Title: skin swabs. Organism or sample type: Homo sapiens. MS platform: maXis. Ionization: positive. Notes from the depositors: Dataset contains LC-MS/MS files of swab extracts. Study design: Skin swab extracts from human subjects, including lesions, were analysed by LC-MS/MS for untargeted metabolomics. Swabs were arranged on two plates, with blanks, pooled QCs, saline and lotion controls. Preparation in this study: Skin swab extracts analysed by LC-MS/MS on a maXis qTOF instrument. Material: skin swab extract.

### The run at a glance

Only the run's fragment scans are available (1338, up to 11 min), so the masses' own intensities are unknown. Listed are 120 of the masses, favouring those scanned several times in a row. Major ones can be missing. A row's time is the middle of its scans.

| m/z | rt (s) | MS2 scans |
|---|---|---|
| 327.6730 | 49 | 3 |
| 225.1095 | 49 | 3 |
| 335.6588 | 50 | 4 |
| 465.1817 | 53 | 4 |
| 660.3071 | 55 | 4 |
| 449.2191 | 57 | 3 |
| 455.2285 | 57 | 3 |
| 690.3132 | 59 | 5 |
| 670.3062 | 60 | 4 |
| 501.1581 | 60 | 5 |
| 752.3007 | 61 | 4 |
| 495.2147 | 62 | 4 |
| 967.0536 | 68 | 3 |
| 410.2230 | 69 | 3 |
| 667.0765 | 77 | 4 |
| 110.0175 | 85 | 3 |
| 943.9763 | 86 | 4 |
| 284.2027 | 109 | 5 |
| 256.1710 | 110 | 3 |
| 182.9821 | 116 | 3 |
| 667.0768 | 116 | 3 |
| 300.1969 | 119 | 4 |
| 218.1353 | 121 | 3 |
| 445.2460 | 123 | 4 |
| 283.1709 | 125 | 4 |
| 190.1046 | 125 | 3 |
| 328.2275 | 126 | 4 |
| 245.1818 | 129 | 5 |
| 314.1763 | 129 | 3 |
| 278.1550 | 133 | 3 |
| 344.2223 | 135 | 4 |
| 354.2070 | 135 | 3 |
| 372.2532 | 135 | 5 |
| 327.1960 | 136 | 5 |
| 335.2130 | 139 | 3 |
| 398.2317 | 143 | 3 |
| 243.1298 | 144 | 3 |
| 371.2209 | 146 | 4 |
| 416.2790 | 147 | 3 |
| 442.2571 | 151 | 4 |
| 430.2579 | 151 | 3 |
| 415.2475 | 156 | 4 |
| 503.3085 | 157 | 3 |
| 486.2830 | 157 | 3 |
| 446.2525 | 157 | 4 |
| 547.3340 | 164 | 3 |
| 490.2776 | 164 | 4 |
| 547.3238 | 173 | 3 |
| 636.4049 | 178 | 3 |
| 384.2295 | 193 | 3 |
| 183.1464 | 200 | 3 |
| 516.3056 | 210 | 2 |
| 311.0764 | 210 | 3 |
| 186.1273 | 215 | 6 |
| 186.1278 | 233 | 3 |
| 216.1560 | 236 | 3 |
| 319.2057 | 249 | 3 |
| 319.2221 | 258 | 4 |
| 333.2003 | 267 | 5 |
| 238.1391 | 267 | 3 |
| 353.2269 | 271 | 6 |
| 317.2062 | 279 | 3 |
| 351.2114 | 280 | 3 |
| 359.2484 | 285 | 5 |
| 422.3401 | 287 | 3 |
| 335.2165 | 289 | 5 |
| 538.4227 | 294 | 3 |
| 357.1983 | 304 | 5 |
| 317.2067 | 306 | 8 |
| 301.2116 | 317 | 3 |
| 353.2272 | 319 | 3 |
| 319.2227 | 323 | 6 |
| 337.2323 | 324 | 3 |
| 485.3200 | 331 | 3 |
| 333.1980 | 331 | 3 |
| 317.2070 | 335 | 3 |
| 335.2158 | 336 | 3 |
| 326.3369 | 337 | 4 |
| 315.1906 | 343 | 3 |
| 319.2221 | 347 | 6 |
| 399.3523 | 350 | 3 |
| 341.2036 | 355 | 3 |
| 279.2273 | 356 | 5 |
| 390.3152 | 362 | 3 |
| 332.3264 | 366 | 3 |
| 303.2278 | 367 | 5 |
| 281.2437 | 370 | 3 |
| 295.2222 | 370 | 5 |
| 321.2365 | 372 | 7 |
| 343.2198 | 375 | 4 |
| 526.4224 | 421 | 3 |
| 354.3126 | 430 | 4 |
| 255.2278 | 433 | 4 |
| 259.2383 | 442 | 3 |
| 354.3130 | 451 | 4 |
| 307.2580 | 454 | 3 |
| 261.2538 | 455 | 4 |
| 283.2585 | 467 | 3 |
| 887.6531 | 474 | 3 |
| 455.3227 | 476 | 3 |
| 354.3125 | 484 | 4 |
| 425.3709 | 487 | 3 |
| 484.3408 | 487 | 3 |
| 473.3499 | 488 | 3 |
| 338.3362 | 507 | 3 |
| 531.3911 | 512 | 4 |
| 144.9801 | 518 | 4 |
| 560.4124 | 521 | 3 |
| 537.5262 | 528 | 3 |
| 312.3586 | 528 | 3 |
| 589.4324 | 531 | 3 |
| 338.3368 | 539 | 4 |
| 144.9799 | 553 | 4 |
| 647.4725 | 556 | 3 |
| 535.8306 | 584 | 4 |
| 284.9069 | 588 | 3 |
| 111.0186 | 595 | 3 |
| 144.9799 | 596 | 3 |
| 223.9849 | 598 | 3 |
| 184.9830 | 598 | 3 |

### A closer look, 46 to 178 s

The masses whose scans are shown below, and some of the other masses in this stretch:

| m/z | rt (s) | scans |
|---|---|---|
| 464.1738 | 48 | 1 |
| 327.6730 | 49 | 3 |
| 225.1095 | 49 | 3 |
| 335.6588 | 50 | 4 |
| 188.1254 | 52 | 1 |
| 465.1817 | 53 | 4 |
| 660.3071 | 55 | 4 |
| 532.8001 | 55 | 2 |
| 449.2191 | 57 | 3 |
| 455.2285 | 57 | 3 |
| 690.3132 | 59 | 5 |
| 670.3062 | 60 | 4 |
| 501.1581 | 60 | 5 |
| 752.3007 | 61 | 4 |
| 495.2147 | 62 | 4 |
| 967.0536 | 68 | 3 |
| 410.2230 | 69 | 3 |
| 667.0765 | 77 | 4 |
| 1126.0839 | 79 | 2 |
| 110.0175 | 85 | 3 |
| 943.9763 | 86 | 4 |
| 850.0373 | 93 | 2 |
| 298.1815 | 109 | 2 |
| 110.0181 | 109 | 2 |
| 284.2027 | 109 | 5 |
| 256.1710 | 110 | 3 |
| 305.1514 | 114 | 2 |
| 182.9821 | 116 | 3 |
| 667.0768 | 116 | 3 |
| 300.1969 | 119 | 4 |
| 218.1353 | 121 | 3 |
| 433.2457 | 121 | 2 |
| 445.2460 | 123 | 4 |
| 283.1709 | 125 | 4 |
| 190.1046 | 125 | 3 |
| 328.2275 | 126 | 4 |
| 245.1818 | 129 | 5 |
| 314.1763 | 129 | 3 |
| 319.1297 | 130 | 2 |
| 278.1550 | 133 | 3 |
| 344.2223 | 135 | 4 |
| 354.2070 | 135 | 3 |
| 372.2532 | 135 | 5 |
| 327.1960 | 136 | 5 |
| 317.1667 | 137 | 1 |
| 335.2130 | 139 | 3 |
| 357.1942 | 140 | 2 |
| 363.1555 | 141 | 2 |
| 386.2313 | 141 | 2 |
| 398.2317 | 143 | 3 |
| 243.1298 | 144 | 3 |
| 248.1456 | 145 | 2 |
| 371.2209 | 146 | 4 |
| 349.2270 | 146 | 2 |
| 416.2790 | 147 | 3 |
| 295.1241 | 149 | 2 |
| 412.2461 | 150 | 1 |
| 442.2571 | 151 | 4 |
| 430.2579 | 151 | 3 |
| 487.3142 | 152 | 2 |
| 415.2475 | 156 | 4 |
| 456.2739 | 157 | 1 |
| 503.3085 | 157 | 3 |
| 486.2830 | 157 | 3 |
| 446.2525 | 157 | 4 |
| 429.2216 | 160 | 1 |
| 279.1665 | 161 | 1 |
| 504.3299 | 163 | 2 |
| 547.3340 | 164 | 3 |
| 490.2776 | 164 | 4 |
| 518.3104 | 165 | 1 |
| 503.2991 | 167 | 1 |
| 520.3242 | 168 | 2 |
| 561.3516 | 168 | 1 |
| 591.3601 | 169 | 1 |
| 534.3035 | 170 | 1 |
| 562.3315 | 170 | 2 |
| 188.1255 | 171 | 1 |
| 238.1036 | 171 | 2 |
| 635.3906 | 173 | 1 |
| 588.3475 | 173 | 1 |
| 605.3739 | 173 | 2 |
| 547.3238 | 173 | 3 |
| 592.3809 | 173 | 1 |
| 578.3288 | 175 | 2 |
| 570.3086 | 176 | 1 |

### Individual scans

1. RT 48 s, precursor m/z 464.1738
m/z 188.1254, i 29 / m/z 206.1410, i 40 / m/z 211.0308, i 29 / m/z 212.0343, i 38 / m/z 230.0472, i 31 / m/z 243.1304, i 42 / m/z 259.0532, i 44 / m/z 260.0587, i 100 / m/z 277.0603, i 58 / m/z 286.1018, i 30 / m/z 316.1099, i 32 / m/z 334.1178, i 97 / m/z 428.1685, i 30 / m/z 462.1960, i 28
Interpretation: Unknown.

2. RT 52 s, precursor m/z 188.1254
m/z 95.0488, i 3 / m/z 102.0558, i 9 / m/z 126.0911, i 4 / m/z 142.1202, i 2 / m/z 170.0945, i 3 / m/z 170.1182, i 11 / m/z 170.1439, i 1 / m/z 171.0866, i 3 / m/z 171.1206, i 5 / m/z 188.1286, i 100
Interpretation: Ion C9H18NO3+, likely [M+H]+ of C9H17NO3; structure open. (p = 0.81).
Assigned peaks: 188.1286 C9H18NO3+ precursor | 170.1182 C9H16NO2+ (H2O lost) | 126.0911 C7H12NO+ (C2H6O2 lost) | 102.0558 C4H8NO2+ (C5H10O lost) | 95.0488 C6H7O+

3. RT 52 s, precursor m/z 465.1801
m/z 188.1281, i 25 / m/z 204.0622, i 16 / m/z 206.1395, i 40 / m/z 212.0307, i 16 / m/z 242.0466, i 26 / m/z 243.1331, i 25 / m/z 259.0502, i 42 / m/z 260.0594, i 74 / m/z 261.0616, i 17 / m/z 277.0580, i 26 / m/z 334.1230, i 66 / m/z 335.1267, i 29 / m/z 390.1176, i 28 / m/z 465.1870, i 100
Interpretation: Ranked ion formulas (unconfirmed): C21H29N4O6S+, score 0.09.

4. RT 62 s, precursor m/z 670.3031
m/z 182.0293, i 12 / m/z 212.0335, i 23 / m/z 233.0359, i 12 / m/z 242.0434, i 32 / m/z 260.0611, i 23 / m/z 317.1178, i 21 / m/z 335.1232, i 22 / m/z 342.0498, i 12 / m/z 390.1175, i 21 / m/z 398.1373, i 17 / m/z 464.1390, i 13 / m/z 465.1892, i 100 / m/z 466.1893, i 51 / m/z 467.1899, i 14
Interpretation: Ranked ion formulas (unconfirmed): C39H44NO9+, score 0.10.

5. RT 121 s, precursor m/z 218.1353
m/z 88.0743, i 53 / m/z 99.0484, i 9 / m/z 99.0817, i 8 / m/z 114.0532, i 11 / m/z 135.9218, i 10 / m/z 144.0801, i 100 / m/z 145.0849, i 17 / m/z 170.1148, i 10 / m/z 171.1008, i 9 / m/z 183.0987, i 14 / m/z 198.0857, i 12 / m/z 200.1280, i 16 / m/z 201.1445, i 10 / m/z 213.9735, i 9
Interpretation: Losses from the precursor: H2O + NH3 to 183.0987. Low-mass fragments fit 88.0743 C4H10NO+.

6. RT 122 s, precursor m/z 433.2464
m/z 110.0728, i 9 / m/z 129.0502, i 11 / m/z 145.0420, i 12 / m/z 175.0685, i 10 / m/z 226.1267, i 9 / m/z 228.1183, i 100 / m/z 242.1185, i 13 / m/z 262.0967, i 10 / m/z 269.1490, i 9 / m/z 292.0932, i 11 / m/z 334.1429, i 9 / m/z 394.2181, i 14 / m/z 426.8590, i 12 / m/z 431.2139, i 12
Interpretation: Best ion formula, uncertain: C18H38N2NaO8+. This ion alone may not settle the call. (p = 0.66).
Assigned peaks: 334.1429 C12H25NNaO8+ (C6H13N lost) | 228.1183 C9H19NNaO4+ | 226.1267 C8H20NO6+ | 175.0685 C4H12N2NaO4+ | 129.0502 C4H10NaO3+

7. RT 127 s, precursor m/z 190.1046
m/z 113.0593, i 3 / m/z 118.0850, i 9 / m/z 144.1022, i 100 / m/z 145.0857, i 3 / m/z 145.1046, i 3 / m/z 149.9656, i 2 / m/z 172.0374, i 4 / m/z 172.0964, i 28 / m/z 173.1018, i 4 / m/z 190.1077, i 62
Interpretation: Ion formula C8H16NO4+; adduct and structure open. (p = 1.00). Likely class: Carboxylic acids and derivatives.
Assigned peaks: 190.1077 C8H16NO4+ precursor | 172.0964 C8H14NO3+ (H2O lost) | 144.1022 C7H14NO2+ (CH2O2 lost) | 118.0850 C5H12NO2+ (C3H4O2 lost)

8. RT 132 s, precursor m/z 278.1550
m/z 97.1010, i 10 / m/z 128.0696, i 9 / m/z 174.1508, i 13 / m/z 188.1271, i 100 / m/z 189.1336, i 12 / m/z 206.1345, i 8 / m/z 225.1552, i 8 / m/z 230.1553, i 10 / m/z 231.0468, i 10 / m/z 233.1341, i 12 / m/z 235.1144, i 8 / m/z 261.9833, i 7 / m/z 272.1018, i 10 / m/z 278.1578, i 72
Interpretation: Losses from the precursor: CH3NO to 233.1341. Low-mass fragments fit 97.1010 C7H13+.

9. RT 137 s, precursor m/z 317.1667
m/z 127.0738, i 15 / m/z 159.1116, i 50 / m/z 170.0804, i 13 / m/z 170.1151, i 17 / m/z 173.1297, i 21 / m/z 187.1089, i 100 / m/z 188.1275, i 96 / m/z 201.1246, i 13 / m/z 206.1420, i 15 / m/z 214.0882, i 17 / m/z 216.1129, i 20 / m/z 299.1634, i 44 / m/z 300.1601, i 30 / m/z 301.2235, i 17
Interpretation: Best ion formula, uncertain: C14H25N2O6+. A better scan would help confirm this. (p = 0.73).
Assigned peaks: 214.0882 C13H12NO2+ | 201.1246 C9H17N2O3+ | 188.1275 C9H18NO3+ | 187.1089 C8H15N2O3+ | 173.1297 C8H17N2O2+ | 170.0804 C8H12NO3+ | 159.1116 C7H15N2O2+ | 127.0738 C7H11O2+

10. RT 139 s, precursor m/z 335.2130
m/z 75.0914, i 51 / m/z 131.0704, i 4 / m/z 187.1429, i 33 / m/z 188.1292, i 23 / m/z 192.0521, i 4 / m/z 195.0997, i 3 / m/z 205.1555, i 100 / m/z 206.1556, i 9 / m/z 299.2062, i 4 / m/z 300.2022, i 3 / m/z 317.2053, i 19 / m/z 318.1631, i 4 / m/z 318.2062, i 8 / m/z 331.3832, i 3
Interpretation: Ion C15H31N2O6+, likely [M+H]+ of C15H30N2O6; structure open. (p = 0.76).
Assigned peaks: 317.2053 C15H29N2O5+ (H2O lost) | 206.1556 C13H20NO+ | 205.1555 C9H21N2O3+ | 192.0521 C6H10NO6+ | 188.1292 C9H18NO3+ | 187.1429 C9H19N2O2+ | 131.0704 C6H11O3+ | 75.0914 C3H11N2+
Chance of each structure for C15H30N2O6 [M+H]+: CC(C)(CO)C(O)C(=O)NCCCNC(=O)C(O)C(C)(C)CO (34%) | CC(C)(CO)CC(=O)NCC(O)CNC(=O)C(O)C(C)(C)CO (10%) | something else (56%)

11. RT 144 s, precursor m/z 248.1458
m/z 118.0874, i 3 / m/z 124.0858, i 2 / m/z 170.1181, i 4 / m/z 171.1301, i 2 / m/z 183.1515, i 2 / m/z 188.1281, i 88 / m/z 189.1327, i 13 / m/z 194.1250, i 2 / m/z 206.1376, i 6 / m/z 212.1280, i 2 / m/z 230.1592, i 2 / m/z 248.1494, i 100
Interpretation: Ion C11H22NO5+, likely [M+H]+ of C11H21NO5; structure open. (p = 0.82).
Assigned peaks: 248.1494 C11H22NO5+ precursor | 206.1376 C9H20NO4+ (C2H2O lost) | 188.1281 C9H18NO3+ (C2H4O2 lost) | 170.1181 C9H16NO2+ (C2H6O3 lost)

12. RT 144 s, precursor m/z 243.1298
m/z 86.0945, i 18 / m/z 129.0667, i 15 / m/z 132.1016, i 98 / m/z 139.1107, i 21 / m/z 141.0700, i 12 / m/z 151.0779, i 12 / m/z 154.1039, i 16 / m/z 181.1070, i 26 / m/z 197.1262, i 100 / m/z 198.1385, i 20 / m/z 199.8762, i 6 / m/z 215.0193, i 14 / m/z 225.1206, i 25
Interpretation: Losses from the precursor: H2O to 225.1206, CH2O2 to 197.1262. Low-mass fragments fit 86.0945 C5H12N+.

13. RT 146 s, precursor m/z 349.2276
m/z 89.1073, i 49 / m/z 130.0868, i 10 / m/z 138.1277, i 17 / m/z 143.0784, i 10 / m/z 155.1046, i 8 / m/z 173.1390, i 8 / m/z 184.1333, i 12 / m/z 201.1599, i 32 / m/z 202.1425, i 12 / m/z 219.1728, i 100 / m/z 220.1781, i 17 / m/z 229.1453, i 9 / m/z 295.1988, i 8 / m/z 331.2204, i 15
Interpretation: Low-mass fragments fit 89.1073 C4H13N2+. Ranked ion formulas (unconfirmed): C15H33N4O3S+, score 0.32.

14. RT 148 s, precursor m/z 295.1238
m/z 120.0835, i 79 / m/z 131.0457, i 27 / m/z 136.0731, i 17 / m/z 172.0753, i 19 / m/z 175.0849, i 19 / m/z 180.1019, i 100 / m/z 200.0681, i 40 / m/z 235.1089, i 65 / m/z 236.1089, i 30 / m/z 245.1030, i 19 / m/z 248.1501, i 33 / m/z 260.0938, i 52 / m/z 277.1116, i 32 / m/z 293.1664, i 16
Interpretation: Losses from the precursor: H2O to 277.1116.

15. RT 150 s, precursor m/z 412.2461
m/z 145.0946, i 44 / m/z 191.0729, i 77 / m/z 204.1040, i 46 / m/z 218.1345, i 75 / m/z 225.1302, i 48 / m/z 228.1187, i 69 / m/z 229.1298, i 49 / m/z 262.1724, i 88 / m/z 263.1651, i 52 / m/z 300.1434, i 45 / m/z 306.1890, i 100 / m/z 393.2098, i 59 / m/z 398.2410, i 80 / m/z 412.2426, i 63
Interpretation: Unknown.

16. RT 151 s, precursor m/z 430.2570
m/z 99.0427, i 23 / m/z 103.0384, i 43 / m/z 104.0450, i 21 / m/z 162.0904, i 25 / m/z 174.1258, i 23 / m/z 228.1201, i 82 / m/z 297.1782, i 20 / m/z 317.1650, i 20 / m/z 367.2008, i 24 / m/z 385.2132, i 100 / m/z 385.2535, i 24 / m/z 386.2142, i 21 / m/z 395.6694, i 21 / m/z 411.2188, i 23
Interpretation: Low-mass fragments fit 103.0384 C4H7O3+.

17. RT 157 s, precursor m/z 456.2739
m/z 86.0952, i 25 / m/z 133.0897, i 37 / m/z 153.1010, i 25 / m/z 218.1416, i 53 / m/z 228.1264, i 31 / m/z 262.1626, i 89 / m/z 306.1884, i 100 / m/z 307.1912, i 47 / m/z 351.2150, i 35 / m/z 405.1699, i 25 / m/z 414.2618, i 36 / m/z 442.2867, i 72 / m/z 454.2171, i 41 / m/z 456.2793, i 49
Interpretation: Losses from the precursor: C2H2O to 414.2618. Low-mass fragments fit 86.0952 C5H12N+.

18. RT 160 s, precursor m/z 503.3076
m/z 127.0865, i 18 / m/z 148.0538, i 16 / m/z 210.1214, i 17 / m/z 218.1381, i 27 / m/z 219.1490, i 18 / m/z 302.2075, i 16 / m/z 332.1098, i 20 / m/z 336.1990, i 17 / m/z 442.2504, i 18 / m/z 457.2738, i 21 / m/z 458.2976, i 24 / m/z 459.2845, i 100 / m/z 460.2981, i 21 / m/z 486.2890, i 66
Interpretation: Best ion formula, uncertain: C22H47O12+. A better scan would help confirm this. Some main peaks are unassigned, so the spectrum may be mixed.

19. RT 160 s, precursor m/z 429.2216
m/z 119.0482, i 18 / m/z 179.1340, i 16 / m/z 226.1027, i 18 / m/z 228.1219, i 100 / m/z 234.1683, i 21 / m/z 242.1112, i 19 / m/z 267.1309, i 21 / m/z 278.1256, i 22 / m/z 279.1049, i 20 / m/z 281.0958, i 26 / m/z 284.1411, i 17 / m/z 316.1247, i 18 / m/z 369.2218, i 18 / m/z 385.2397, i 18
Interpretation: Tentatively 3-hydroxypropionyl leucine, CC(C)CC(NC(=O)CCO)C(=O)O or a related isomer (C9H17NO4, [2M+Na]+). (p = 0.57). Likely class: Carboxylic acids and derivatives. This ion alone may not settle the call.
Assigned peaks: 278.1256 C11H20NO7+ | 267.1309 C11H20N2NaO4+ | 234.1683 C11H24NO4+ | 226.1027 C9H17NNaO4+

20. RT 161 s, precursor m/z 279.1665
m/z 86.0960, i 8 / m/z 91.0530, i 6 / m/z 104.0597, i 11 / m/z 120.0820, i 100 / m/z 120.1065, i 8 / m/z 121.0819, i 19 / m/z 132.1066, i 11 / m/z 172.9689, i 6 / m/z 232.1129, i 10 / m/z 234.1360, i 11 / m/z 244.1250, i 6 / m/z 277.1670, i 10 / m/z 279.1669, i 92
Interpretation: Tentatively H-Ile-Phe, CCC(C)C(N)C(=O)NC(Cc1ccccc1)C(=O)O or a related isomer (C15H22N2O3, [M+H]+). A better scan would help confirm this. (p = 0.67).
Assigned peaks: 279.1669 C15H23N2O3+ precursor | 120.0820 C8H10N+ | 91.0530 C7H7+ | 86.0960 C5H12N+
Chance of each structure for C15H22N2O3 [M+H]+: H-Ile-Phe, CCC(C)C(N)C(=O)NC(Cc1ccccc1)C(=O)O (26%) | H-Leu-Phe-OH, CC(C)CC(N)C(=O)NC(Cc1ccccc1)C(=O)O (16%) | something else (58%)

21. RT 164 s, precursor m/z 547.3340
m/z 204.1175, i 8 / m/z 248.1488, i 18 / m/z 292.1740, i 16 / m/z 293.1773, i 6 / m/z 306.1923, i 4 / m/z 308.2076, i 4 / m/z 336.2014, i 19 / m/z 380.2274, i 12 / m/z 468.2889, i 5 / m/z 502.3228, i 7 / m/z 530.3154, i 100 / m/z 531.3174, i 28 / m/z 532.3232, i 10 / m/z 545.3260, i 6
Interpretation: Best ion formula, uncertain: C24H51O13+. A better scan would help confirm this.

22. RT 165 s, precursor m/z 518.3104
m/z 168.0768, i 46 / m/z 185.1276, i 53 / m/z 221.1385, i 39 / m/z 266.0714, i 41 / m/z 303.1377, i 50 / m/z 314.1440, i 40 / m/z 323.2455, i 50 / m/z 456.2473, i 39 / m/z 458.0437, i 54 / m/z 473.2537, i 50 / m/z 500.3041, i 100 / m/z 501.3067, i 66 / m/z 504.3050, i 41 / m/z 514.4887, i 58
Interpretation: Losses from the precursor: C2H7N to 473.2537.

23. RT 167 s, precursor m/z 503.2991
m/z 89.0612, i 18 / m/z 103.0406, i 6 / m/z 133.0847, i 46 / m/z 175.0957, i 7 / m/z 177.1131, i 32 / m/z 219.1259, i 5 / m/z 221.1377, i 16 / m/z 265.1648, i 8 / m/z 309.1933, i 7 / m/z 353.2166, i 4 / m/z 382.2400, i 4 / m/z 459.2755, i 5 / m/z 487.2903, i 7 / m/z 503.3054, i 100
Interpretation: Low-mass fragments fit 89.0612 C4H9O2+.

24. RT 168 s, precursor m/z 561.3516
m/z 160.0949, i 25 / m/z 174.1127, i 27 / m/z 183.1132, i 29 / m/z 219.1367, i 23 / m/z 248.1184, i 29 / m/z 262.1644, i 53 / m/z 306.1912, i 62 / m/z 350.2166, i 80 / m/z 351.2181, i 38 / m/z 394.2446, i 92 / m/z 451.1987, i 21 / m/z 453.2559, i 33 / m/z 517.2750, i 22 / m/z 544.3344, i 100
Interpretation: Best ion formula, uncertain: C24H53N2O12+. A better scan would help confirm this. (p = 0.66).
Assigned peaks: 544.3344 C24H50NO12+ (NH3 lost) | 306.1912 C14H28NO6+ | 262.1644 C12H24NO5+ | 219.1367 C14H19O2+ | 183.1132 C9H15N2O2+ | 174.1127 C8H16NO3+ | 160.0949 C7H14NO3+

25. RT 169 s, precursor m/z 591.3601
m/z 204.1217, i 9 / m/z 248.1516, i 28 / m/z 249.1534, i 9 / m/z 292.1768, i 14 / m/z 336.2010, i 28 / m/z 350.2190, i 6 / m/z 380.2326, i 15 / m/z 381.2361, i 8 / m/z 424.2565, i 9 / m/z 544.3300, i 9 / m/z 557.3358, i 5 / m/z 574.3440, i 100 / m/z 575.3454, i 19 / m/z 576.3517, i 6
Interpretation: Best ion formula, uncertain: C26H55O14+. A better scan would help confirm this. Some main peaks are unassigned, so the spectrum may be mixed.

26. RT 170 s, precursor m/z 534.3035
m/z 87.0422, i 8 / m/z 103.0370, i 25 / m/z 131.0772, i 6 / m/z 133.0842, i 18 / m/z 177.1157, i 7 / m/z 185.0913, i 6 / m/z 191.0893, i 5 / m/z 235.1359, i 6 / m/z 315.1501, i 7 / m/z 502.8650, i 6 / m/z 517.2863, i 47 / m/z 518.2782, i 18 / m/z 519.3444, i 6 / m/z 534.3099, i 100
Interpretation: Low-mass fragments fit 103.0370 C4H7O3+, 87.0422 C4H7O2+.

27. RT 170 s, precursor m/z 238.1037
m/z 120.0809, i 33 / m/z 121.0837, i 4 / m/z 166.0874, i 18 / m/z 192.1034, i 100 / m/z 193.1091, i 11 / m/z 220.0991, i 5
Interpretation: Tentatively N-lactoyl-phenylalanine, CC(O)C(=O)NC(Cc1ccccc1)C(=O)O or a related isomer (C12H15NO4, [M+H]+). (p = 0.54). Likely class: Carboxylic acids and derivatives.
Assigned peaks: 220.0991 C12H14NO3+ (H2O lost) | 192.1034 C11H14NO2+ (CH2O2 lost) | 166.0874 C9H12NO2+ (C3H4O2 lost) | 120.0809 C8H10N+
Chance of each structure for C12H15NO4 [M+H]+: N-lactoyl-phenylalanine, CC(O)C(=O)NC(Cc1ccccc1)C(=O)O (21%) | something else (79%)

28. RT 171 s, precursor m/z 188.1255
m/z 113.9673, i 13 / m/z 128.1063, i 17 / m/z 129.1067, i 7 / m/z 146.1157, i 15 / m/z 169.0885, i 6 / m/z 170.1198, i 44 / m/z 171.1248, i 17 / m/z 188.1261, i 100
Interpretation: Best ion formula, uncertain: C9H18NO3+. This ion alone may not settle the call.

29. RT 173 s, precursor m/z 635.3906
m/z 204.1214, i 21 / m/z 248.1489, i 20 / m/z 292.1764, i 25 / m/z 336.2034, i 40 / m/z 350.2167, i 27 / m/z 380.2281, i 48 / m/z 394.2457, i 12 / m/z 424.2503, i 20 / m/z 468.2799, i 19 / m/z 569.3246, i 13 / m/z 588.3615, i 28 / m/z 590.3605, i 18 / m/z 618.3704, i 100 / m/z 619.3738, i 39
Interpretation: Best ion formula, uncertain: C28H59O15+. A better scan would help confirm this. Some main peaks are unassigned, so the spectrum may be mixed.

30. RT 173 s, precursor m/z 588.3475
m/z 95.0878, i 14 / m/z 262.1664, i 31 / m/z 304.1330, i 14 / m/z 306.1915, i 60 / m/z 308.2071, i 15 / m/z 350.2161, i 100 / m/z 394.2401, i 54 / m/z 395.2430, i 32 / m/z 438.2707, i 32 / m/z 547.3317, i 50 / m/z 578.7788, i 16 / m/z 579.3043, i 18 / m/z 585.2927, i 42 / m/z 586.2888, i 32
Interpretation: Unknown.

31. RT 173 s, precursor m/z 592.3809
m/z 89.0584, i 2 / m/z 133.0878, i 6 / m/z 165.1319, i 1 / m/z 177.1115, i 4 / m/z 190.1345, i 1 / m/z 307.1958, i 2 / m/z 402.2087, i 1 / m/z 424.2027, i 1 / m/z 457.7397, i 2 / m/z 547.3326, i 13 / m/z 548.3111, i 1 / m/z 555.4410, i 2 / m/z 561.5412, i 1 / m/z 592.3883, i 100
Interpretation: Low-mass fragments fit 89.0584 C4H9O2+.

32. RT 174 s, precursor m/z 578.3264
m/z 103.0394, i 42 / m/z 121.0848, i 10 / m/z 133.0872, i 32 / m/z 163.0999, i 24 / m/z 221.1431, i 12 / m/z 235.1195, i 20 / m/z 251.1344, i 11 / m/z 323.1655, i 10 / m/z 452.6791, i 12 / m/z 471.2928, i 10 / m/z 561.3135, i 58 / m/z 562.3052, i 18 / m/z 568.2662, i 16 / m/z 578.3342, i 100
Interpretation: Low-mass fragments fit 121.0848 C5H13O3+.

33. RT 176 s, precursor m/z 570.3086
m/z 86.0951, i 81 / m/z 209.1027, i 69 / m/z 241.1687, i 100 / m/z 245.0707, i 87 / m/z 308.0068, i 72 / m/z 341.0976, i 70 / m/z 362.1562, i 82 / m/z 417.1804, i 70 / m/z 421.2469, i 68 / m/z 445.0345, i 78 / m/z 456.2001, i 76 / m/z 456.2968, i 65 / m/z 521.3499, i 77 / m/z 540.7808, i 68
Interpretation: Low-mass fragments fit 86.0951 C5H12N+.

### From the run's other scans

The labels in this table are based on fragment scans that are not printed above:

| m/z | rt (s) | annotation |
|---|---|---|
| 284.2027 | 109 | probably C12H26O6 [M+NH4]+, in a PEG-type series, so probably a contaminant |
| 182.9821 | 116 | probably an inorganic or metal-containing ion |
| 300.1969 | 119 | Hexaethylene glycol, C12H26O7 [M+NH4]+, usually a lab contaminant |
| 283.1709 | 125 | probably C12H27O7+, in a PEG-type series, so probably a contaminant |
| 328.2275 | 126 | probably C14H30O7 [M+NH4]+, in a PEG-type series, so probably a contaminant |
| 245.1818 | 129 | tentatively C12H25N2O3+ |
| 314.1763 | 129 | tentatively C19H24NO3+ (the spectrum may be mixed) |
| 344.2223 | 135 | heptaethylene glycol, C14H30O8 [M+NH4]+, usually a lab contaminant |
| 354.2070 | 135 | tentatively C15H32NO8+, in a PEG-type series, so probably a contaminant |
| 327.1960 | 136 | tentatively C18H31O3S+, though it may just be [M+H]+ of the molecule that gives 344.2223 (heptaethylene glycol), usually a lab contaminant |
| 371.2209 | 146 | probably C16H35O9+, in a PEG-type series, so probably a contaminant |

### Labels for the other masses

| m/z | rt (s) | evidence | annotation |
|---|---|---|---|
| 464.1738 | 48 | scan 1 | not assigned |
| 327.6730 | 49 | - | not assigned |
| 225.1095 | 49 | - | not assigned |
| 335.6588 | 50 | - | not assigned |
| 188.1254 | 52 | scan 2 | probably C9H17NO3 [M+H]+ |
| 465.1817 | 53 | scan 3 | not assigned |
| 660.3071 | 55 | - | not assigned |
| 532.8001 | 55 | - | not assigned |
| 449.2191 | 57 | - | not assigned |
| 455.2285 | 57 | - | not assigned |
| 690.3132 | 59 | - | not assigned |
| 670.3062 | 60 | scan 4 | not assigned |
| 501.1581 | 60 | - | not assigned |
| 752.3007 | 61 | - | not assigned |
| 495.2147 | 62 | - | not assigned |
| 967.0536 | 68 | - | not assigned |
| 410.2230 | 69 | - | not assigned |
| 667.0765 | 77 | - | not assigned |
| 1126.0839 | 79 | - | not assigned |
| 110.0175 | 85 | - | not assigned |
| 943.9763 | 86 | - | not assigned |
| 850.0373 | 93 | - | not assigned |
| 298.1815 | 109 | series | likely an ethoxylated polymer, one of a series 44.026 Da apart in neutral mass |
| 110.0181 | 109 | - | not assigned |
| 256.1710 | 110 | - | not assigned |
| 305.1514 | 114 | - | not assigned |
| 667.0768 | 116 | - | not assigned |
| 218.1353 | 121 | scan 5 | not assigned |
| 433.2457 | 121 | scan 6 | tentatively C18H38N2NaO8+ |
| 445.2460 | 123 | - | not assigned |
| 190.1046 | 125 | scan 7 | C8H16NO4+ |
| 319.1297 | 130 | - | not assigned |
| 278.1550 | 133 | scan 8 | not assigned |
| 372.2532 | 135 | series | likely an ethoxylated polymer, one of a series 44.026 Da apart in neutral mass |
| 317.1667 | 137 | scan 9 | tentatively C14H25N2O6+ |
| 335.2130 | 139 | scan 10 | probably C15H30N2O6 [M+H]+ |
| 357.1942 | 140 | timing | probably [M+Na]+ of the molecule that gives 335.2130 (C15H30N2O6) |
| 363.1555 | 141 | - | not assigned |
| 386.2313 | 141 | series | likely an ethoxylated polymer, one of a series 44.026 Da apart in neutral mass |
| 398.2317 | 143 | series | likely an ethoxylated polymer, one of a series 44.026 Da apart in neutral mass |
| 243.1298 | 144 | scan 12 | not assigned |
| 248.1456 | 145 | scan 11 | probably C11H21NO5 [M+H]+ |
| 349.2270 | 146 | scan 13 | not assigned |
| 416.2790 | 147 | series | likely an ethoxylated polymer, one of a series 44.026 Da apart in neutral mass |
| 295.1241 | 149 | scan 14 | not assigned |
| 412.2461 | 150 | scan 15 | not assigned |
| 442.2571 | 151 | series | likely an ethoxylated polymer, one of a series 44.026 Da apart in neutral mass |
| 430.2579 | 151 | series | likely an ethoxylated polymer, one of a series 44.026 Da apart in neutral mass |
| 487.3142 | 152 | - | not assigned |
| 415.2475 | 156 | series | likely an ethoxylated polymer, one of a series 44.026 Da apart in neutral mass |
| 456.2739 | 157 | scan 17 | not assigned |
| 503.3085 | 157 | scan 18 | tentatively C22H47O12+ (the spectrum may be mixed), in a PEG-type series, so probably a contaminant |
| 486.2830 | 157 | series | likely an ethoxylated polymer, one of a series 44.026 Da apart in neutral mass |
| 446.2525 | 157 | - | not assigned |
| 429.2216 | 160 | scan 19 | tentatively 3-hydroxypropionyl leucine or an isomer, C9H17NO4 [2M+Na]+ |
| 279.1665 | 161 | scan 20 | tentatively H-Ile-Phe or an isomer, C15H22N2O3 [M+H]+ |
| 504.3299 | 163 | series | likely an ethoxylated polymer, one of a series 44.026 Da apart in neutral mass |
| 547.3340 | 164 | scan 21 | tentatively C24H51O13+, in a PEG-type series, so probably a contaminant |
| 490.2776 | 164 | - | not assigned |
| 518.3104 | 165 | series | likely an ethoxylated polymer, one of a series 44.026 Da apart in neutral mass |
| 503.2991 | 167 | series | likely an ethoxylated polymer, one of a series 44.026 Da apart in neutral mass |
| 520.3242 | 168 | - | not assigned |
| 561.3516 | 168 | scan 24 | tentatively C24H53N2O12+ |
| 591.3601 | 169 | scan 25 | tentatively C26H55O14+ (the spectrum may be mixed), in a PEG-type series, so probably a contaminant |
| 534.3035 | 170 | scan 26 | not assigned |
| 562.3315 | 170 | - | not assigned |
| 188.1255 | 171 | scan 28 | tentatively C9H18NO3+ |
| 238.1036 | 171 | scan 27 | tentatively N-lactoyl-phenylalanine or an isomer, C12H15NO4 [M+H]+ |
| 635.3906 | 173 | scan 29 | tentatively C28H59O15+ (the spectrum may be mixed), in a PEG-type series, so probably a contaminant |
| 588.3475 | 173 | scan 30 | not assigned |
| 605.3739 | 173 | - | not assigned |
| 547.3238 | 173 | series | likely an ethoxylated polymer, one of a series 44.026 Da apart in neutral mass |
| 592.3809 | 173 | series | likely an ethoxylated polymer, one of a series 44.026 Da apart in neutral mass |
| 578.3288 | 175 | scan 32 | not assigned |
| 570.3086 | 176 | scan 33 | not assigned |

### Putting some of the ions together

- At 139 s, 2 masses probably come from one molecule, C15H30N2O6: 335.2130 [M+H]+ and 357.1942 [M+Na]+.